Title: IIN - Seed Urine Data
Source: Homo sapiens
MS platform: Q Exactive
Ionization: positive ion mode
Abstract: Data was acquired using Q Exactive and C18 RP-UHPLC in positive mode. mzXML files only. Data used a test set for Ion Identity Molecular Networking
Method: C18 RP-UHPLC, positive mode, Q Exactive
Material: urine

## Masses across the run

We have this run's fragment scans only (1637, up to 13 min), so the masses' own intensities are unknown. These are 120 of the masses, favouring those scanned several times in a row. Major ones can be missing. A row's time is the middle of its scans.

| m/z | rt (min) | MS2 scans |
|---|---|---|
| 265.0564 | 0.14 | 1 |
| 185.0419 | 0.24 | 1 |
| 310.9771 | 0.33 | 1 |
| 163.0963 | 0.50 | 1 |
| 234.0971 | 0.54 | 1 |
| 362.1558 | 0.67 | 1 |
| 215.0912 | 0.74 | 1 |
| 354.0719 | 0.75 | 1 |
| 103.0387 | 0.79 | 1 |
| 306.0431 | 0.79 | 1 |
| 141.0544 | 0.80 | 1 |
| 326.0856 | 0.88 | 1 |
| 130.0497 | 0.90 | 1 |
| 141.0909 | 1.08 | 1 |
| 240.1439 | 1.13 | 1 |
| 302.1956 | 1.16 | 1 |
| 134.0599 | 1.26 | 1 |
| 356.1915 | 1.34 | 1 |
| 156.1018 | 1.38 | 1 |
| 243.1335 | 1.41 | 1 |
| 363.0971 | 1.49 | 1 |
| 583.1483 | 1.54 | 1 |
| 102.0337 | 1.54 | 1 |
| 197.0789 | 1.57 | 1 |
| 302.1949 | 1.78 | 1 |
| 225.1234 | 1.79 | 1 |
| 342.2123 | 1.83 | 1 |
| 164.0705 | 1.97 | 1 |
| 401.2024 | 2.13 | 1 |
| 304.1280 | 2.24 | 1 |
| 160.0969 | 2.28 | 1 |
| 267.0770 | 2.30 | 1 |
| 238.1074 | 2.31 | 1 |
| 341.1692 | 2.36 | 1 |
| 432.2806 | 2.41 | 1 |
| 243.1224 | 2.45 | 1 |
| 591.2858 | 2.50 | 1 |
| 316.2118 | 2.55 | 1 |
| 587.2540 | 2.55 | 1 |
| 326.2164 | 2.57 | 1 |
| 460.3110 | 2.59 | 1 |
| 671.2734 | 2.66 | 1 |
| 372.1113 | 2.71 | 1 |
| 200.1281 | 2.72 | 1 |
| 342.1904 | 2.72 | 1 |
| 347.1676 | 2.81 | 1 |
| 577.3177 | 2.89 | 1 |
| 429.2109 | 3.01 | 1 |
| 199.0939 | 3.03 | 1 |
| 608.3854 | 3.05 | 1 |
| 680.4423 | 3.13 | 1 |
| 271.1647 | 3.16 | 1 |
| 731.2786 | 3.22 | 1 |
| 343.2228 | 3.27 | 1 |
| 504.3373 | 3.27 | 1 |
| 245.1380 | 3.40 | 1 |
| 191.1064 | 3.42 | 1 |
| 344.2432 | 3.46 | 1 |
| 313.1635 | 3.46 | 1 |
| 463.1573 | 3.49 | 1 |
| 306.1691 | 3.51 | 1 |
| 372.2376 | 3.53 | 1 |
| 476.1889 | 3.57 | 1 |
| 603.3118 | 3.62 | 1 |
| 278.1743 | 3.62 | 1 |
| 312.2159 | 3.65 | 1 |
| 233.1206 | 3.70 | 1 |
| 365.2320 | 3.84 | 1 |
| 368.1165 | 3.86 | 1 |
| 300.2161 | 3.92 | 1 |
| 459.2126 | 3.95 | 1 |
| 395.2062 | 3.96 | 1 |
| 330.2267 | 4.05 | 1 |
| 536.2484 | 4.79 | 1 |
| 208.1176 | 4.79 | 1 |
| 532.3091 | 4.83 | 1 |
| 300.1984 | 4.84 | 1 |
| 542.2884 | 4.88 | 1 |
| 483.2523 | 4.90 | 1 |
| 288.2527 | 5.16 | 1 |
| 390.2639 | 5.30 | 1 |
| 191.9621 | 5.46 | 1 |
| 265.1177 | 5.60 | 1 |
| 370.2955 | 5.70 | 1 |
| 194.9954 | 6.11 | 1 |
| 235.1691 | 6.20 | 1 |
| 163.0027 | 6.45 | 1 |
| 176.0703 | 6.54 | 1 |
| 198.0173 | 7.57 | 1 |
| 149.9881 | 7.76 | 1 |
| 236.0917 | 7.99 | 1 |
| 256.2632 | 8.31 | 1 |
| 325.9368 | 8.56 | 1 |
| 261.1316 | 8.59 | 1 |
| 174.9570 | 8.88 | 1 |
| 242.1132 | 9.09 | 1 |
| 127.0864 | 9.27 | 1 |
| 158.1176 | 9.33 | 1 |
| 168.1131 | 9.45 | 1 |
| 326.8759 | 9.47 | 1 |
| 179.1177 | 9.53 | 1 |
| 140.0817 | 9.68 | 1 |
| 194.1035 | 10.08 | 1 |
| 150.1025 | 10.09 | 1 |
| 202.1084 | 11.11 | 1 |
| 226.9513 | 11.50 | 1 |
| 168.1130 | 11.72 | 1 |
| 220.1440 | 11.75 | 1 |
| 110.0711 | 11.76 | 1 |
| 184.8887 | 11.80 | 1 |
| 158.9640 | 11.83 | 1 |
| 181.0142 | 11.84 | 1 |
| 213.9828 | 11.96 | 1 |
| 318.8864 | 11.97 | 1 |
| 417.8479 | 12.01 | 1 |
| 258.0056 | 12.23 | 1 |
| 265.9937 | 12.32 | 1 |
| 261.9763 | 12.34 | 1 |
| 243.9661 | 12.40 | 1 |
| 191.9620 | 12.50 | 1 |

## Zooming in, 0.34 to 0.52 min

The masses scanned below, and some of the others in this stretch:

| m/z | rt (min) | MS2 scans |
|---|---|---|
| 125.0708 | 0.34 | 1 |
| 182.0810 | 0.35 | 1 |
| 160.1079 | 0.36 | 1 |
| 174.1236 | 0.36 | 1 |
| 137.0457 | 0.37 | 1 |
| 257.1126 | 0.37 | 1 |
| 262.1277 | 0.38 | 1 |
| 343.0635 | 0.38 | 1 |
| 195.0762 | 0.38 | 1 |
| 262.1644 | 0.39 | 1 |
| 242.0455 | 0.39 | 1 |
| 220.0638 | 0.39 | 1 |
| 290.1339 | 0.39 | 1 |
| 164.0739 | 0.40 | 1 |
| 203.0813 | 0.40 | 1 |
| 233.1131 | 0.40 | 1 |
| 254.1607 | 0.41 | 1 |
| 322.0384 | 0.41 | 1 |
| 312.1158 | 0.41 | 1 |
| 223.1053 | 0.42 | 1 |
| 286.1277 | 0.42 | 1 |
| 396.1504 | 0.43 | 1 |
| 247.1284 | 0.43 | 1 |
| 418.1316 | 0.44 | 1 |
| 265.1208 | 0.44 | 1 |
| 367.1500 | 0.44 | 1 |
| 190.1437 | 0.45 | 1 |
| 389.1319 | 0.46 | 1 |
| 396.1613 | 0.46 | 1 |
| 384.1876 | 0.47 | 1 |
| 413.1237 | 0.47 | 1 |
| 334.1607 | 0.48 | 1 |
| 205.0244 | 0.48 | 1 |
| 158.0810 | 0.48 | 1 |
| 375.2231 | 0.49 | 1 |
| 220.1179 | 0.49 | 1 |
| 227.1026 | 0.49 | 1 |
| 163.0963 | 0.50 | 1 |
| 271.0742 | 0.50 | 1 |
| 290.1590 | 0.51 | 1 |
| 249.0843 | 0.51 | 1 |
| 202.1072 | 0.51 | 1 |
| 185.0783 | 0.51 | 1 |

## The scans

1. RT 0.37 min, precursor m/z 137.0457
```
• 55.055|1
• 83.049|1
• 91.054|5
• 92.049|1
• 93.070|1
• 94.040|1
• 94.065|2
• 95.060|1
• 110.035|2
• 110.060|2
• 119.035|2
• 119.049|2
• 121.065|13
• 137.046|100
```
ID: Ion formula C5H5N4O+; adduct and structure open.

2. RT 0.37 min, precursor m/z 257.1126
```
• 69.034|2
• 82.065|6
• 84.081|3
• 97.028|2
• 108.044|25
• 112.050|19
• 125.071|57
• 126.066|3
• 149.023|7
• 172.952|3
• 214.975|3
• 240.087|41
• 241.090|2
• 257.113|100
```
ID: Likely formula C11H16N2O5 ([M+H]+, ion C11H17N2O5+).
Possible structures for C11H16N2O5 [M+H]+ (probability):
  1-(beta-Ribofuranosyl)-1,4-dihydronicotinamide, NC(=O)C1=CN(C2OC(CO)C(O)C2O)C=CC1, p=45%
  something else, p=55%
Peaks:
  m/z 82.065 C5H8N+ (C6H9NO5 lost)
  m/z 84.081 C5H10N+ (C6H7NO5 lost)
  m/z 108.044 C6H6NO+ (C5H11NO4 lost)
  m/z 125.071 C6H9N2O+ (C5H8O4 lost)
  m/z 149.023 C8H5O3+
  m/z 240.087 C11H14NO5+ (NH3 lost)
  m/z 257.113 C11H17N2O5+ precursor

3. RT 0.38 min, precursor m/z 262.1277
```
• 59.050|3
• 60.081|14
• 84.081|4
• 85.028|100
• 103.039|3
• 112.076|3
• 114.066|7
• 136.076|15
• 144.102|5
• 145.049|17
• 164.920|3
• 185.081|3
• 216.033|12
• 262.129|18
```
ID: Fragments are those of a acylcarnitine. Mass fits CAR 4:1;O2, C11H19NO6, as [M+H]+.
Peaks:
  m/z 60.081 C3H10N+
  m/z 85.028 C4H5O2+ (C7H15NO4 lost)
  m/z 136.076 C8H10NO+
  m/z 144.102 C7H14NO2+ (C4H6O4 lost)
  m/z 145.049 C6H9O4+ (C5H11NO2 lost)
  m/z 262.129 C11H20NO6+ precursor

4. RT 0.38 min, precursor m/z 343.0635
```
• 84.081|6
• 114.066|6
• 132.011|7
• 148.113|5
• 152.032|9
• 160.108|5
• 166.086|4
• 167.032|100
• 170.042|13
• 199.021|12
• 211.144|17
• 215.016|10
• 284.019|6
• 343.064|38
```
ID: Likely formula C12H16O10 ([M+Na]+, ion C12H16NaO10+). This scan alone may not settle the call.
Peaks:
  m/z 167.032 C6H8NaO4+ (C6H8O6 lost)
  m/z 199.021 C6H8NaO6+ (C6H8O4 lost)
  m/z 215.016 C6H8NaO7+ (C6H8O3 lost)
  m/z 343.064 C12H16NaO10+ precursor

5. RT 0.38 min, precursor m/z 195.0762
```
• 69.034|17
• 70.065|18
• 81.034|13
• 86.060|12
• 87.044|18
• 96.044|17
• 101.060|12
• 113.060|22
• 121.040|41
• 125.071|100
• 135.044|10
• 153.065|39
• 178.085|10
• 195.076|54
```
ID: Likely formula C9H10N2O3 ([M+H]+, ion C9H11N2O3+).
Possible structures for C9H10N2O3 [M+H]+ (probability):
  4-Aminohippuric acid, Nc1ccc(C(=O)NCC(=O)O)cc1, p=14%
  something else, p=86%
Peaks:
  m/z 69.034 C4H5O+ (C5H6N2O2 lost)
  m/z 70.065 C4H8N+ (C5H3NO3 lost)
  m/z 81.034 C5H5O+ (C4H6N2O2 lost)
  m/z 86.060 C4H8NO+ (C5H3NO2 lost)
  m/z 87.044 C4H7O2+ (C5H4N2O lost)
  m/z 96.044 C5H6NO+ (C4H5NO2 lost)
  m/z 101.060 C5H9O2+ (C4H2N2O lost)
  m/z 113.060 C6H9O2+ (C3H2N2O lost)
  m/z 121.040 C6H5N2O+ (C3H6O2 lost)
  m/z 125.071 C6H9N2O+ (C3H2O2 lost)
  m/z 135.044 C8H7O2+ (CH4N2O lost)
  m/z 153.065 C7H9N2O2+ (C2H2O lost)
  m/z 195.076 C9H11N2O3+ precursor

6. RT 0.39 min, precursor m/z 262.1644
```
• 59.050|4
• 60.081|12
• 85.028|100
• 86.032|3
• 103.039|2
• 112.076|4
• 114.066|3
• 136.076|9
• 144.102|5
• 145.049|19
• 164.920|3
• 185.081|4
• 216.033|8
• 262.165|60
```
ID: Lipid: CAR 5:0;O (C12H23NO5, [M+H]+).
Peaks:
  m/z 60.081 C3H10N+
  m/z 85.028 C4H5O2+ (C8H19NO3 lost)
  m/z 112.076 C6H10NO+ (C6H14O4 lost)
  m/z 136.076 C8H10NO+
  m/z 144.102 C7H14NO2+ (C5H10O3 lost)
  m/z 145.049 C6H9O4+ (C6H15NO lost)
  m/z 262.165 C12H24NO5+ precursor

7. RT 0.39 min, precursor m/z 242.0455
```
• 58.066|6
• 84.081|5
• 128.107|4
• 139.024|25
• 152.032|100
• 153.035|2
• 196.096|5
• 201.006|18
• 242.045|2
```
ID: Best ion formula, uncertain: C8H13NNaO4S+. Likely class: Carboxylic acids and derivatives.
Peaks:
  m/z 58.066 C3H8N+ (C5H5NaO4S lost)
  m/z 84.081 C5H10N+ (C3H3NaO4S lost)
  m/z 152.032 C5H7NNaO3+ (C3H6OS lost)
  m/z 242.045 C8H13NNaO4S+ precursor

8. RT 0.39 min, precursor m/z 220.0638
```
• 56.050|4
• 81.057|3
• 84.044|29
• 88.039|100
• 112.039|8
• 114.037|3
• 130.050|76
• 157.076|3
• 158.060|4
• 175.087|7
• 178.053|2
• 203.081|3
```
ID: Likely formula C8H13NO4S ([M+H]+, ion C8H14NO4S+). Likely class: Carboxylic acids and derivatives.
Possible structures for C8H13NO4S [M+H]+ (probability):
  N-acetyl-S-(1Z)-propenyl-cysteine-sulfoxide, CC=CS(=O)CC(NC(C)=O)C(=O)O, p=19%
  something else, p=81%
Peaks:
  m/z 84.044 C4H6NO+ (C4H8O3S lost)
  m/z 88.039 C3H6NO2+ (C5H8O2S lost)
  m/z 112.039 C5H6NO2+ (C3H8O2S lost)
  m/z 130.050 C5H8NO3+ (C3H6OS lost)

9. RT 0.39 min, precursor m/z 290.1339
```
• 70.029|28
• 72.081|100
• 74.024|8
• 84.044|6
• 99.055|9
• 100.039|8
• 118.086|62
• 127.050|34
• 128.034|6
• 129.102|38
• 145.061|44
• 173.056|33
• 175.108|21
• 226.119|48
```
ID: Likely formula C11H19N3O6 ([M+H]+, ion C11H20N3O6+).
Possible structures for C11H19N3O6 [M+H]+ (probability):
  Asp-Gly-Val, CC(C)C(NC(=O)CNC(=O)C(N)CC(=O)O)C(=O)O, p=14%
  CC(C)C(NC(=O)CNC(=O)CC(N)C(=O)O)C(=O)O (in silico), p=4%
  something else, p=82%
Peaks:
  m/z 70.029 C3H4NO+
  m/z 72.081 C4H10N+
  m/z 74.024 C2H4NO2+
  m/z 84.044 C4H6NO+
  m/z 99.055 C4H7N2O+ (C7H13NO5 lost)
  m/z 100.039 C4H6NO2+ (C7H14N2O4 lost)
  m/z 118.086 C5H12NO2+ (C6H8N2O4 lost)
  m/z 127.050 C5H7N2O2+ (C6H13NO4 lost)
  m/z 128.034 C5H6NO3+ (C6H14N2O3 lost)
  m/z 129.102 C6H13N2O+ (C5H7NO5 lost)
  m/z 145.061 C5H9N2O3+ (C6H11NO3 lost)
  m/z 173.056 C6H9N2O4+ (C5H11NO2 lost)
  m/z 175.108 C7H15N2O3+ (C4H5NO3 lost)
  m/z 226.119 C10H16N3O3+ (CH2O2 + H2O lost)

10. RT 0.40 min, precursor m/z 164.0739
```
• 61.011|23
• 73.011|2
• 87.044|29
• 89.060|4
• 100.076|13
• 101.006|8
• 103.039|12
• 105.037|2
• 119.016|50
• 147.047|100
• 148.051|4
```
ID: Ion formula C6H14NO2S+; adduct and structure open. Likely class: Carboxylic acids and derivatives.
Peaks:
  m/z 61.011 C2H5S+ (C4H9NO2 lost)
  m/z 87.044 C4H7O2+ (C2H7NS lost)
  m/z 100.076 C5H10NO+ (CH4OS lost)
  m/z 101.006 C4H5OS+
  m/z 119.016 C4H7O2S+ (C2H7N lost)
  m/z 147.047 C6H11O2S+ (NH3 lost)

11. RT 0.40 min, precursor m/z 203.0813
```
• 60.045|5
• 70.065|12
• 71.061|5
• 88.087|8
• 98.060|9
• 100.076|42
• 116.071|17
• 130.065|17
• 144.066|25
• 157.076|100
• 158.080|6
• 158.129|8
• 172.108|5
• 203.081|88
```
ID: Ion formula C11H11N2O2+; adduct and structure open.
Peaks:
  m/z 60.045 C2H6NO+ (C9H5NO lost)
  m/z 71.061 C3H7N2+ (C8H4O2 lost)
  m/z 98.060 C5H8NO+ (C6H3NO lost)
  m/z 130.065 C9H8N+ (C2H3NO2 lost)
  m/z 157.076 C10H9N2+ (CH2O2 lost)
  m/z 203.081 C11H11N2O2+ precursor

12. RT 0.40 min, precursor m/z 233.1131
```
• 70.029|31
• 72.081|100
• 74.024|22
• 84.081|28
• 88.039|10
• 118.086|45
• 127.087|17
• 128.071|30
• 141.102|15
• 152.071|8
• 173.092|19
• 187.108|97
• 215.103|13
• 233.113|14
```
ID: Likely formula C9H16N2O5 ([M+H]+, ion C9H17N2O5+).
Possible structures for C9H16N2O5 [M+H]+ (probability):
  CC(C)C(NC(=O)CC(N)C(=O)O)C(=O)O, p=46%
  Aspartyl-Valine, CC(C)C(NC(=O)C(N)CC(=O)O)C(=O)O, p=17%
  something else, p=37%
Peaks:
  m/z 70.029 C3H4NO+ (C6H13NO4 lost)
  m/z 72.081 C4H10N+ (C5H7NO5 lost)
  m/z 74.024 C2H4NO2+ (C7H13NO3 lost)
  m/z 84.081 C5H10N+ (C4H7NO5 lost)
  m/z 88.039 C3H6NO2+ (C6H11NO3 lost)
  m/z 118.086 C5H12NO2+ (C4H5NO3 lost)
  m/z 127.087 C6H11N2O+ (C3H6O4 lost)
  m/z 128.071 C6H10NO2+ (C3H7NO3 lost)
  m/z 141.102 C7H13N2O+ (C2H4O4 lost)
  m/z 152.071 C8H10NO2+
  m/z 173.092 C7H13N2O3+ (C2H4O2 lost)
  m/z 187.108 C8H15N2O3+ (CH2O2 lost)
  m/z 215.103 C9H15N2O4+ (H2O lost)
  m/z 233.113 C9H17N2O5+ precursor

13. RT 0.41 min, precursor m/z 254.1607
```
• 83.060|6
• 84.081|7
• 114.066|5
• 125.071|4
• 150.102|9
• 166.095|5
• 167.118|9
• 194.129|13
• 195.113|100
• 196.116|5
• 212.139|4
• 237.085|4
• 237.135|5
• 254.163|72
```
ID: Tentatively Verpacamide A, NC(N)=NCCCC1NC(=O)C2CCCN2C1=O or a related isomer (C11H19N5O2, [M+H]+). Likely class: Carboxylic acids and derivatives.
Peaks:
  m/z 83.060 C4H7N2+ (C7H13N3O2 lost)
  m/z 84.081 C5H10N+ (C6H10N4O2 lost)
  m/z 114.066 C4H8N3O+ (C7H12N2O lost)
  m/z 150.102 C8H12N3+ (C3H8N2O2 lost)
  m/z 167.118 C9H15N2O+ (C2H5N3O lost)
  m/z 194.129 C10H16N3O+ (CH4N2O lost)
  m/z 195.113 C10H15N2O2+ (CH5N3 lost)
  m/z 237.135 C11H17N4O2+ (NH3 lost)
  m/z 254.163 C11H20N5O2+ precursor

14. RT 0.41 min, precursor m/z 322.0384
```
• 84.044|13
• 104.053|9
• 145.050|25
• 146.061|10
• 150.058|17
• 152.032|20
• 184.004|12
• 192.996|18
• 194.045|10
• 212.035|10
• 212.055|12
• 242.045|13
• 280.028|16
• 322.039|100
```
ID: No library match. Tentative formulas, best first: C14H12NO6S+ 0.19. Neutral losses: C2H2O to 280.028, C5H7NO3 to 192.996. By mass alone: 84.044 C4H6NO+. Possible markers: 84.044 (glutamate or glutamine fragment).

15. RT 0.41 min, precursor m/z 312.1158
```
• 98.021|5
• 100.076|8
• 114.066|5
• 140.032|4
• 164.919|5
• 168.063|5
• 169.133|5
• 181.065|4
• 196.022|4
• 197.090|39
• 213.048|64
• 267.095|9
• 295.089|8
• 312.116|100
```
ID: Appears at about the same time as scan 9, and the two masses fit one molecule, C11H19N3O6, as [M+H]+ there and [M+Na]+ here. That would make the ion C11H19N3NaO6+.
Peaks:
  m/z 98.021 C2H5NNaO2+
  m/z 100.076 C5H10NO+
  m/z 114.066 C4H8N3O+ (C7H11NaO5 lost)
  m/z 140.032 C4H7NNaO3+ (C7H12N2O3 lost)
  m/z 168.063 C6H11NNaO3+ (C5H8N2O3 lost)
  m/z 169.133 C9H17N2O+ (C2H2NNaO5 lost)
  m/z 196.022 C6H7NNaO5+ (C5H12N2O lost)
  m/z 197.090 C7H14N2NaO3+ (C4H5NO3 lost)
  m/z 213.048 C6H10N2NaO5+ (C5H9NO lost)
  m/z 267.095 C10H16N2NaO5+ (CH3NO lost)
  m/z 295.089 C11H16N2NaO6+ (NH3 lost)
  m/z 312.116 C11H19N3NaO6+ precursor

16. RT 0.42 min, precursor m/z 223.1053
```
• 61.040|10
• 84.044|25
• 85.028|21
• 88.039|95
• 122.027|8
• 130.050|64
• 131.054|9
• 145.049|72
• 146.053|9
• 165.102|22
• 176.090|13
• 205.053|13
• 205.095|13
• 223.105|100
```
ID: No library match. Tentative formulas, best first: C9H16N2NaO3+ 0.11. Neutral losses: H2O to 205.095. By mass alone: 130.050 C5H8NO3+, 88.039 C3H6NO2+, 85.028 C4H5O2+, 84.044 C4H6NO+. Possible markers: 84.044 (glutamate or glutamine fragment).

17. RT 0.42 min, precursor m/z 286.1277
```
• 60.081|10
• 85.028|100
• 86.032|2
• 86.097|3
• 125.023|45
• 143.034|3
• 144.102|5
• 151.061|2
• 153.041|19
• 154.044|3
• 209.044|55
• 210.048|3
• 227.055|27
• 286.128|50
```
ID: Ion formula C13H20NO6+; adduct and structure open.
Peaks:
  m/z 60.081 C3H10N+
  m/z 85.028 C4H5O2+
  m/z 125.023 C6H5O3+ (C7H15NO3 lost)
  m/z 144.102 C7H14NO2+ (C6H6O4 lost)
  m/z 209.044 C10H9O5+
  m/z 227.055 C10H11O6+ (C3H9N lost)
  m/z 286.128 C13H20NO6+ precursor

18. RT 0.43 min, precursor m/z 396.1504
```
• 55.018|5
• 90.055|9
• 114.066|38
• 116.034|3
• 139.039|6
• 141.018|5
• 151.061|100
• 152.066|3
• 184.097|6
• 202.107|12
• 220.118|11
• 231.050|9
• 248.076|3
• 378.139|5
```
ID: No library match. Tentative formulas, best first: C16H22N5O7+ 0.51. Top candidate: [M+H]+ of C16H21N5O7. If C16H22N5O7+: assigned product ions: 378.139 C16H20N5O6+, 231.050 C9H11O7+, 220.118 C9H18NO5+, 202.107 C9H16NO4+, 184.097 C9H14NO3+, 151.061 C6H7N4O+, 141.018 C6H5O4+, 139.039 C7H7O3+, 114.066 C4H8N3O+, 90.055 C3H8NO2+, 55.018 C3H3O+. Neutral losses: C6H8O6 to 220.118.

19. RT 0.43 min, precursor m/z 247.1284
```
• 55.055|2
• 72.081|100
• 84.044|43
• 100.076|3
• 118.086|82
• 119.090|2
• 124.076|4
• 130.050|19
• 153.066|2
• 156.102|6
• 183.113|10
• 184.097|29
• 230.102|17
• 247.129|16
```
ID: [M+H]+ of C10H18N2O5, probably gamma-glutamylvaline, CC(C)C(NC(=O)CCC(N)C(=O)O)C(=O)O. Likely class: Carboxylic acids and derivatives.
Possible structures for C10H18N2O5 [M+H]+ (probability):
  gamma-glutamylvaline, CC(C)C(NC(=O)CCC(N)C(=O)O)C(=O)O, p=70%
  2-amino-5-[[(1S)-1-carboxybutyl]amino]-5-oxopentanoic acid, CCCC(NC(=O)CCC(N)C(=O)O)C(=O)O, p=4%
  something else, p=26%
Peaks:
  m/z 72.081 C4H10N+ valine immonium
  m/z 84.044 C4H6NO+ (C6H13NO4 lost)
  m/z 118.086 C5H12NO2+ from *NC(C(=O)O)C(C)C
  m/z 130.050 C5H8NO3+ from *C(=O)CCC(N)C(=O)O
  m/z 156.102 C8H14NO2+ (C2H5NO3 lost)
  m/z 183.113 C9H15N2O2+ (CH2O2 + H2O lost)
  m/z 184.097 C9H14NO3+ (CH5NO2 lost)
  m/z 230.102 C10H16NO5+ (NH3 lost)
  m/z 247.129 C10H19N2O5+ precursor

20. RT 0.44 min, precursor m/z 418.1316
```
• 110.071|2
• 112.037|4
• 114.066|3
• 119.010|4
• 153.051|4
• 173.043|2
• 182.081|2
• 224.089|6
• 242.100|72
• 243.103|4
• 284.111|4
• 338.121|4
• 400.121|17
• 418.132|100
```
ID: Likely formula C15H25NO11 ([M+Na]+, ion C15H25NNaO11+).
Peaks:
  m/z 112.037 C3H7NNaO2+
  m/z 119.010 C5H4NaO2+
  m/z 153.051 C6H10NaO3+
  m/z 224.089 C9H15NNaO4+ (C6H10O7 lost)
  m/z 242.100 C9H17NNaO5+ (C6H8O6 lost)
  m/z 284.111 C11H19NNaO6+ (C4H6O5 lost)
  m/z 338.121 C14H21NNaO7+ (CH4O4 lost)
  m/z 400.121 C15H23NNaO10+ (H2O lost)
  m/z 418.132 C15H25NNaO11+ precursor

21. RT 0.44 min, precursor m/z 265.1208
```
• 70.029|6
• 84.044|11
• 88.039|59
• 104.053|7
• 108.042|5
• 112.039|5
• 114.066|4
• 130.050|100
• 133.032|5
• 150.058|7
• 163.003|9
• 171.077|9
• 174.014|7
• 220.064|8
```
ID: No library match. Tentative formulas, best first: C10H21N2O4S+ 0.34. By mass alone: 130.050 C5H8NO3+, 88.039 C3H6NO2+, 84.044 C4H6NO+, 70.029 C3H4NO+.

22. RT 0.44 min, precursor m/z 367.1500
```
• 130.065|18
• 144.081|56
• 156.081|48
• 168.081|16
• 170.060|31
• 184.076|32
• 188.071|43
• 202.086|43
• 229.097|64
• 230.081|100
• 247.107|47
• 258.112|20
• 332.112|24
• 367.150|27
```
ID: Ion C17H23N2O7+; neutral C17H22N2O7, RDBE 8; structure open.
Peaks:
  m/z 130.065 C9H8N+
  m/z 144.081 C10H10N+
  m/z 156.081 C11H10N+
  m/z 168.081 C12H10N+ (C5H13NO7 lost)
  m/z 170.060 C11H8NO+ (C6H15NO6 lost)
  m/z 184.076 C12H10NO+ (C5H13NO6 lost)
  m/z 188.071 C11H10NO2+ (C6H13NO5 lost)
  m/z 202.086 C12H12NO2+ (C5H11NO5 lost)
  m/z 229.097 C13H13N2O2+ (C4H10O5 lost)
  m/z 230.081 C13H12NO3+ (C4H11NO4 lost)
  m/z 247.107 C13H15N2O3+ (C4H8O4 lost)
  m/z 258.112 C15H16NO3+ (C2H7NO4 lost)
  m/z 332.112 C17H18NO6+ (H2O + NH3 lost)
  m/z 367.150 C17H23N2O7+ precursor

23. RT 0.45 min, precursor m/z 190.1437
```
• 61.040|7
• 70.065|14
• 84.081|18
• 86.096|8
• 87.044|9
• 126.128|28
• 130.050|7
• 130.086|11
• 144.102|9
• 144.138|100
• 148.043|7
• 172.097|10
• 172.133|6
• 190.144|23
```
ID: Likely formula C9H19NO3 ([M+H]+, ion C9H20NO3+). Likely class: Carboxylic acids and derivatives.
Possible structures for C9H19NO3 [M+H]+ (probability):
  2-(2-hydroxypropylamino)-3-methylpentanoic acid, CCC(C)C(NCC(C)O)C(=O)O, p=14%
  2-(2-hydroxypropylamino)-4-methylpentanoic acid, CC(C)CC(NCC(C)O)C(=O)O, p=3%
  something else, p=83%
Peaks:
  m/z 70.065 C4H8N+ (C5H12O3 lost)
  m/z 84.081 C5H10N+ (C4H10O3 lost)
  m/z 86.096 C5H12N+ (C4H8O3 lost)
  m/z 87.044 C4H7O2+ (C5H13NO lost)
  m/z 126.128 C8H16N+ (CH2O2 + H2O lost)
  m/z 130.086 C6H12NO2+ (C3H8O lost)
  m/z 144.102 C7H14NO2+ (C2H6O lost)
  m/z 144.138 C8H18NO+ (CH2O2 lost)
  m/z 172.133 C9H18NO2+ (H2O lost)
  m/z 190.144 C9H20NO3+ precursor

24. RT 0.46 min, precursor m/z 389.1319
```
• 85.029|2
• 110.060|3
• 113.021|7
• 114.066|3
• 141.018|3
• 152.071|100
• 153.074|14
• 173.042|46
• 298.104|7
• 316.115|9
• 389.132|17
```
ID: Tentatively O=C(O)C1Cc2c([nH]c3ccccc23)C(C(O)C(O)C(O)C(O)CO)N1 or a related isomer (C17H22N2O7, [M+Na]+).
Possible structures for C17H22N2O7 [M+Na]+ (probability):
  O=C(O)C1Cc2c([nH]c3ccccc23)C(C(O)C(O)C(O)C(O)CO)N1, p=38%
  Tryptophan 2-C-mannoside, NC(Cc1c(C2OC(CO)C(O)C(O)C2O)[nH]c2ccccc12)C(=O)O, p=10%
  something else, p=52%
Peaks:
  m/z 113.021 C3H6NaO3+
  m/z 152.071 C8H10NO2+
  m/z 173.042 C5H10NaO5+
  m/z 298.104 C15H17NNaO4+ (C2H5NO3 lost)
  m/z 316.115 C15H19NNaO5+ (C2H3NO2 lost)
  m/z 389.132 C17H22N2NaO7+ precursor

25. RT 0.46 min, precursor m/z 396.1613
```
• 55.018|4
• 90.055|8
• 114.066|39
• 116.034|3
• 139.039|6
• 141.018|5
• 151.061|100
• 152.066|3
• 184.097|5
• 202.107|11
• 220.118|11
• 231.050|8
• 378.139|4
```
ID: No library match. Formula: undetermined. By mass alone: 151.061 C6H7N4O+, 139.039 C7H7O3+, 114.066 C4H8N3O+, 90.055 C3H8NO2+.

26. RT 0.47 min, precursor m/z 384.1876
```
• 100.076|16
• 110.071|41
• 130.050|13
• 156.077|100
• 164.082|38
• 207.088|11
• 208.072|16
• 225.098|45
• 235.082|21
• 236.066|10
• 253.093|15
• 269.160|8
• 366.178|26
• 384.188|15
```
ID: Tentatively CC(C)CC(NC(=O)C(Cc1cnc[nH]1)NC(=O)C(N)CC(=O)O)C(=O)O or a related isomer (C16H25N5O6, [M+H]+).
Peaks:
  m/z 100.076 C5H10NO+
  m/z 110.071 C5H8N3+
  m/z 130.050 C5H8NO3+
  m/z 156.077 C6H10N3O2+
  m/z 164.082 C8H10N3O+
  m/z 207.088 C9H11N4O2+ (C7H15NO4 lost)
  m/z 208.072 C9H10N3O3+ (C7H16N2O3 lost)
  m/z 225.098 C9H13N4O3+ (C7H13NO3 lost)
  m/z 235.082 C10H11N4O3+ (C6H15NO3 lost)
  m/z 236.066 C10H10N3O4+ (C6H16N2O2 lost)
  m/z 253.093 C10H13N4O4+ (C6H13NO2 lost)
  m/z 269.160 C12H21N4O3+ (C4H5NO3 lost)
  m/z 366.178 C16H24N5O5+ (H2O lost)
  m/z 384.188 C16H26N5O6+ precursor

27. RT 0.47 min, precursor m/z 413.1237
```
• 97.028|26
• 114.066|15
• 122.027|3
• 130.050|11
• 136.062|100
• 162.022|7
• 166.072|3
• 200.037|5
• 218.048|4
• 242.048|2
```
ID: Likely formula C15H20N6O6S ([M+H]+, ion C15H21N6O6S+). Likely class: 5'-deoxyribonucleosides.
Possible structures for C15H20N6O6S [M+H]+ (probability):
  CC(=O)NC(CSCC1OC(n2cnc3c(N)ncnc32)C(O)C1O)C(=O)O (in silico), p=22%
  something else, p=78%
Peaks:
  m/z 97.028 C5H5O2+
  m/z 114.066 C4H8N3O+
  m/z 130.050 C5H8NO3+
  m/z 136.062 C5H6N5+
  m/z 162.022 C5H8NO3S+
  m/z 200.037 C8H10NO3S+

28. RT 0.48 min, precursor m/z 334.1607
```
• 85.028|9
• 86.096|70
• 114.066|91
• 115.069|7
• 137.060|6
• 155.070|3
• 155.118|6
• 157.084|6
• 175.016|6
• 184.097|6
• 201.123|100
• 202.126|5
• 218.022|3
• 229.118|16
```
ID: Likely formula C13H23N3O7 ([M+H]+, ion C13H24N3O7+).
Peaks:
  m/z 85.028 C4H5O2+
  m/z 86.096 C5H12N+
  m/z 114.066 C4H8N3O+
  m/z 137.060 C8H9O2+ (C5H15N3O5 lost)
  m/z 155.118 C8H15N2O+ (C5H9NO6 lost)
  m/z 184.097 C9H14NO3+ (C4H10N2O4 lost)
  m/z 201.123 C9H17N2O3+ (C4H7NO4 lost)
  m/z 229.118 C10H17N2O4+ (C3H7NO3 lost)

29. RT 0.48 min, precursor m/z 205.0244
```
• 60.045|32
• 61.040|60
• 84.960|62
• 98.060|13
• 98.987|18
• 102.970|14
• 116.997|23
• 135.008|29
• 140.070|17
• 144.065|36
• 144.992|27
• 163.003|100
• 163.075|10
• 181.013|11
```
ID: Reads as calcium adduct ion (CaC3H9N4O4+).

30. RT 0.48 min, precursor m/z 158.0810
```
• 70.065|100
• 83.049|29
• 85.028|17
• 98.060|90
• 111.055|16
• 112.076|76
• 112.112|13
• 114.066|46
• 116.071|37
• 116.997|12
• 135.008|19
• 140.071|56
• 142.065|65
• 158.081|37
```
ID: Likely formula C7H11NO3 ([M+H]+, ion C7H12NO3+).
Possible structures for C7H11NO3 [M+H]+ (probability):
  N-acetylproline, CC(=O)N1CCCC1C(=O)O, p=35%
  Paramethadione, CCC1(C)OC(=O)N(C)C1=O, p=3%
  something else, p=62%
Peaks:
  m/z 70.065 C4H8N+ (C3H4O3 lost)
  m/z 83.049 C5H7O+ (C2H5NO2 lost)
  m/z 85.028 C4H5O2+ (C3H7NO lost)
  m/z 98.060 C5H8NO+ (C2H4O2 lost)
  m/z 112.076 C6H10NO+ (CH2O2 lost)
  m/z 116.071 C5H10NO2+ (C2H2O lost)
  m/z 140.071 C7H10NO2+ (H2O lost)
  m/z 158.081 C7H12NO3+ precursor

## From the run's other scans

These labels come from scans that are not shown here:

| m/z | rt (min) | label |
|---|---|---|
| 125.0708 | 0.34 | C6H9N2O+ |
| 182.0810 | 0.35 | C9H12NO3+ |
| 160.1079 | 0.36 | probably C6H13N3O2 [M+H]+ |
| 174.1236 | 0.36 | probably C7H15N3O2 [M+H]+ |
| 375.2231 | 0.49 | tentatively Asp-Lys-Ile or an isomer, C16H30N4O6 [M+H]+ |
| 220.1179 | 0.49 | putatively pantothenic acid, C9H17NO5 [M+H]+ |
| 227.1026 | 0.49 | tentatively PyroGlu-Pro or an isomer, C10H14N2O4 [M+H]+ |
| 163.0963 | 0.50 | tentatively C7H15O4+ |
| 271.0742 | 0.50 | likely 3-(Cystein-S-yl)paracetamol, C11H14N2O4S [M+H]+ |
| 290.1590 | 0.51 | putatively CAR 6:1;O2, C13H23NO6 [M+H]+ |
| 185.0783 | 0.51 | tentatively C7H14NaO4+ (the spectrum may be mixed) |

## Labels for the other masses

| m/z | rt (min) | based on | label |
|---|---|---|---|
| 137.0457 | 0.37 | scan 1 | probably C5H5N4O+ |
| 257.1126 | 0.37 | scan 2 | probably C11H16N2O5 [M+H]+ |
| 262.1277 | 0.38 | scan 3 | CAR 4:1;O2, C11H19NO6 [M+H]+ |
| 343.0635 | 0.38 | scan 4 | probably C12H16O10 [M+Na]+ |
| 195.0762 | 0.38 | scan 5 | probably C9H10N2O3 [M+H]+ |
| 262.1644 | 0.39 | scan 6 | CAR 5:0;O, C12H23NO5 [M+H]+ |
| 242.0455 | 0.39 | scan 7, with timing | probably [M+Na]+ of the molecule that gives 220.0638 (C8H13NO4S) |
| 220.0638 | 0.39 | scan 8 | probably C8H13NO4S [M+H]+ |
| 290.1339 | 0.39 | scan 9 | probably C11H19N3O6 [M+H]+ |
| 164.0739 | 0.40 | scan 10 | C6H14NO2S+ |
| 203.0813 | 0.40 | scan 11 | C11H11N2O2+ |
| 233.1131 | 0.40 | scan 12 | probably C9H16N2O5 [M+H]+ |
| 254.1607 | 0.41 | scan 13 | tentatively Verpacamide A or an isomer, C11H19N5O2 [M+H]+ |
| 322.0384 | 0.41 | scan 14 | unknown |
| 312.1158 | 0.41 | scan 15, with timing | probably [M+Na]+ of the molecule that gives 290.1339 (C11H19N3O6) |
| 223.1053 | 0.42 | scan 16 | unknown |
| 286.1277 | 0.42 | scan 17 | C13H20NO6+ |
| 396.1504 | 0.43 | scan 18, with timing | probably [M+H]+ of the molecule that gives 418.1316 (C15H25NO11) |
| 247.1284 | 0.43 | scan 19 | likely gamma-glutamylvaline, C10H18N2O5 [M+H]+ |
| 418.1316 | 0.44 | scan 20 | probably C15H25NO11 [M+Na]+ |
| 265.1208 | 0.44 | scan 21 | unknown |
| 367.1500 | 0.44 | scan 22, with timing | probably [M+H]+ of the molecule that gives 389.1319 (C17H22N2O7) |
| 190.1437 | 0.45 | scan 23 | probably C9H19NO3 [M+H]+ |
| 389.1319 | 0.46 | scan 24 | tentatively O=C(O)C1Cc2c([nH]c3ccccc23)C(C(O)C(O)C(O)C(O)CO)N1 or an isomer, C17H22N2O7 [M+Na]+ |
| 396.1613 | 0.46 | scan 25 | unknown |
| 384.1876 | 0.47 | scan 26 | tentatively CC(C)CC(NC(=O)C(Cc1cnc[nH]1)NC(=O)C(N)CC(=O)O)C(=O)O or an isomer, C16H25N5O6 [M+H]+ |
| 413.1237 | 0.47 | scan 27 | probably C15H20N6O6S [M+H]+ |
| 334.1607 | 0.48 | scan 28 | probably C13H23N3O7 [M+H]+ |
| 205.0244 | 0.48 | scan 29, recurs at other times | probably a calcium adduct ion (perhaps background, or a peak's tail) |
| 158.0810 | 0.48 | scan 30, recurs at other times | probably C7H11NO3 [M+H]+ (perhaps background, or a peak's tail) |
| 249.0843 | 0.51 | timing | probably [M+Na]+ of the molecule that gives 227.1026 (tentatively PyroGlu-Pro or an isomer) |
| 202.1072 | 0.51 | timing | probably [M+H-H2O]+ of the molecule that gives 220.1179 (putatively pantothenic acid) |

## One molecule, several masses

- At 0.39 min, 2 masses probably come from one molecule, C8H13NO4S: 220.0638 [M+H]+ and 242.0455 [M+Na]+.
- At 0.39 min, 2 masses probably come from one molecule, C11H19N3O6: 290.1339 [M+H]+ and 312.1158 [M+Na]+.
- At 0.44 min, 2 masses probably come from one molecule, C15H25NO11: 418.1316 [M+Na]+ and 396.1504 [M+H]+.
- At 0.46 min, 2 masses probably come from one molecule, tentatively O=C(O)C1Cc2c([nH]c3ccccc23)C(C(O)C(O)C(O)C(O)CO)N1 or an isomer (C17H22N2O7): 389.1319 [M+Na]+ and 367.1500 [M+H]+.
- At 0.49 min, 2 masses probably come from one molecule, putatively pantothenic acid (C9H17NO5): 220.1179 [M+H]+ and 202.1072 [M+H-H2O]+.
- At 0.49 min, 2 masses probably come from one molecule, tentatively PyroGlu-Pro or an isomer (C10H14N2O4): 227.1026 [M+H]+ and 249.0843 [M+Na]+.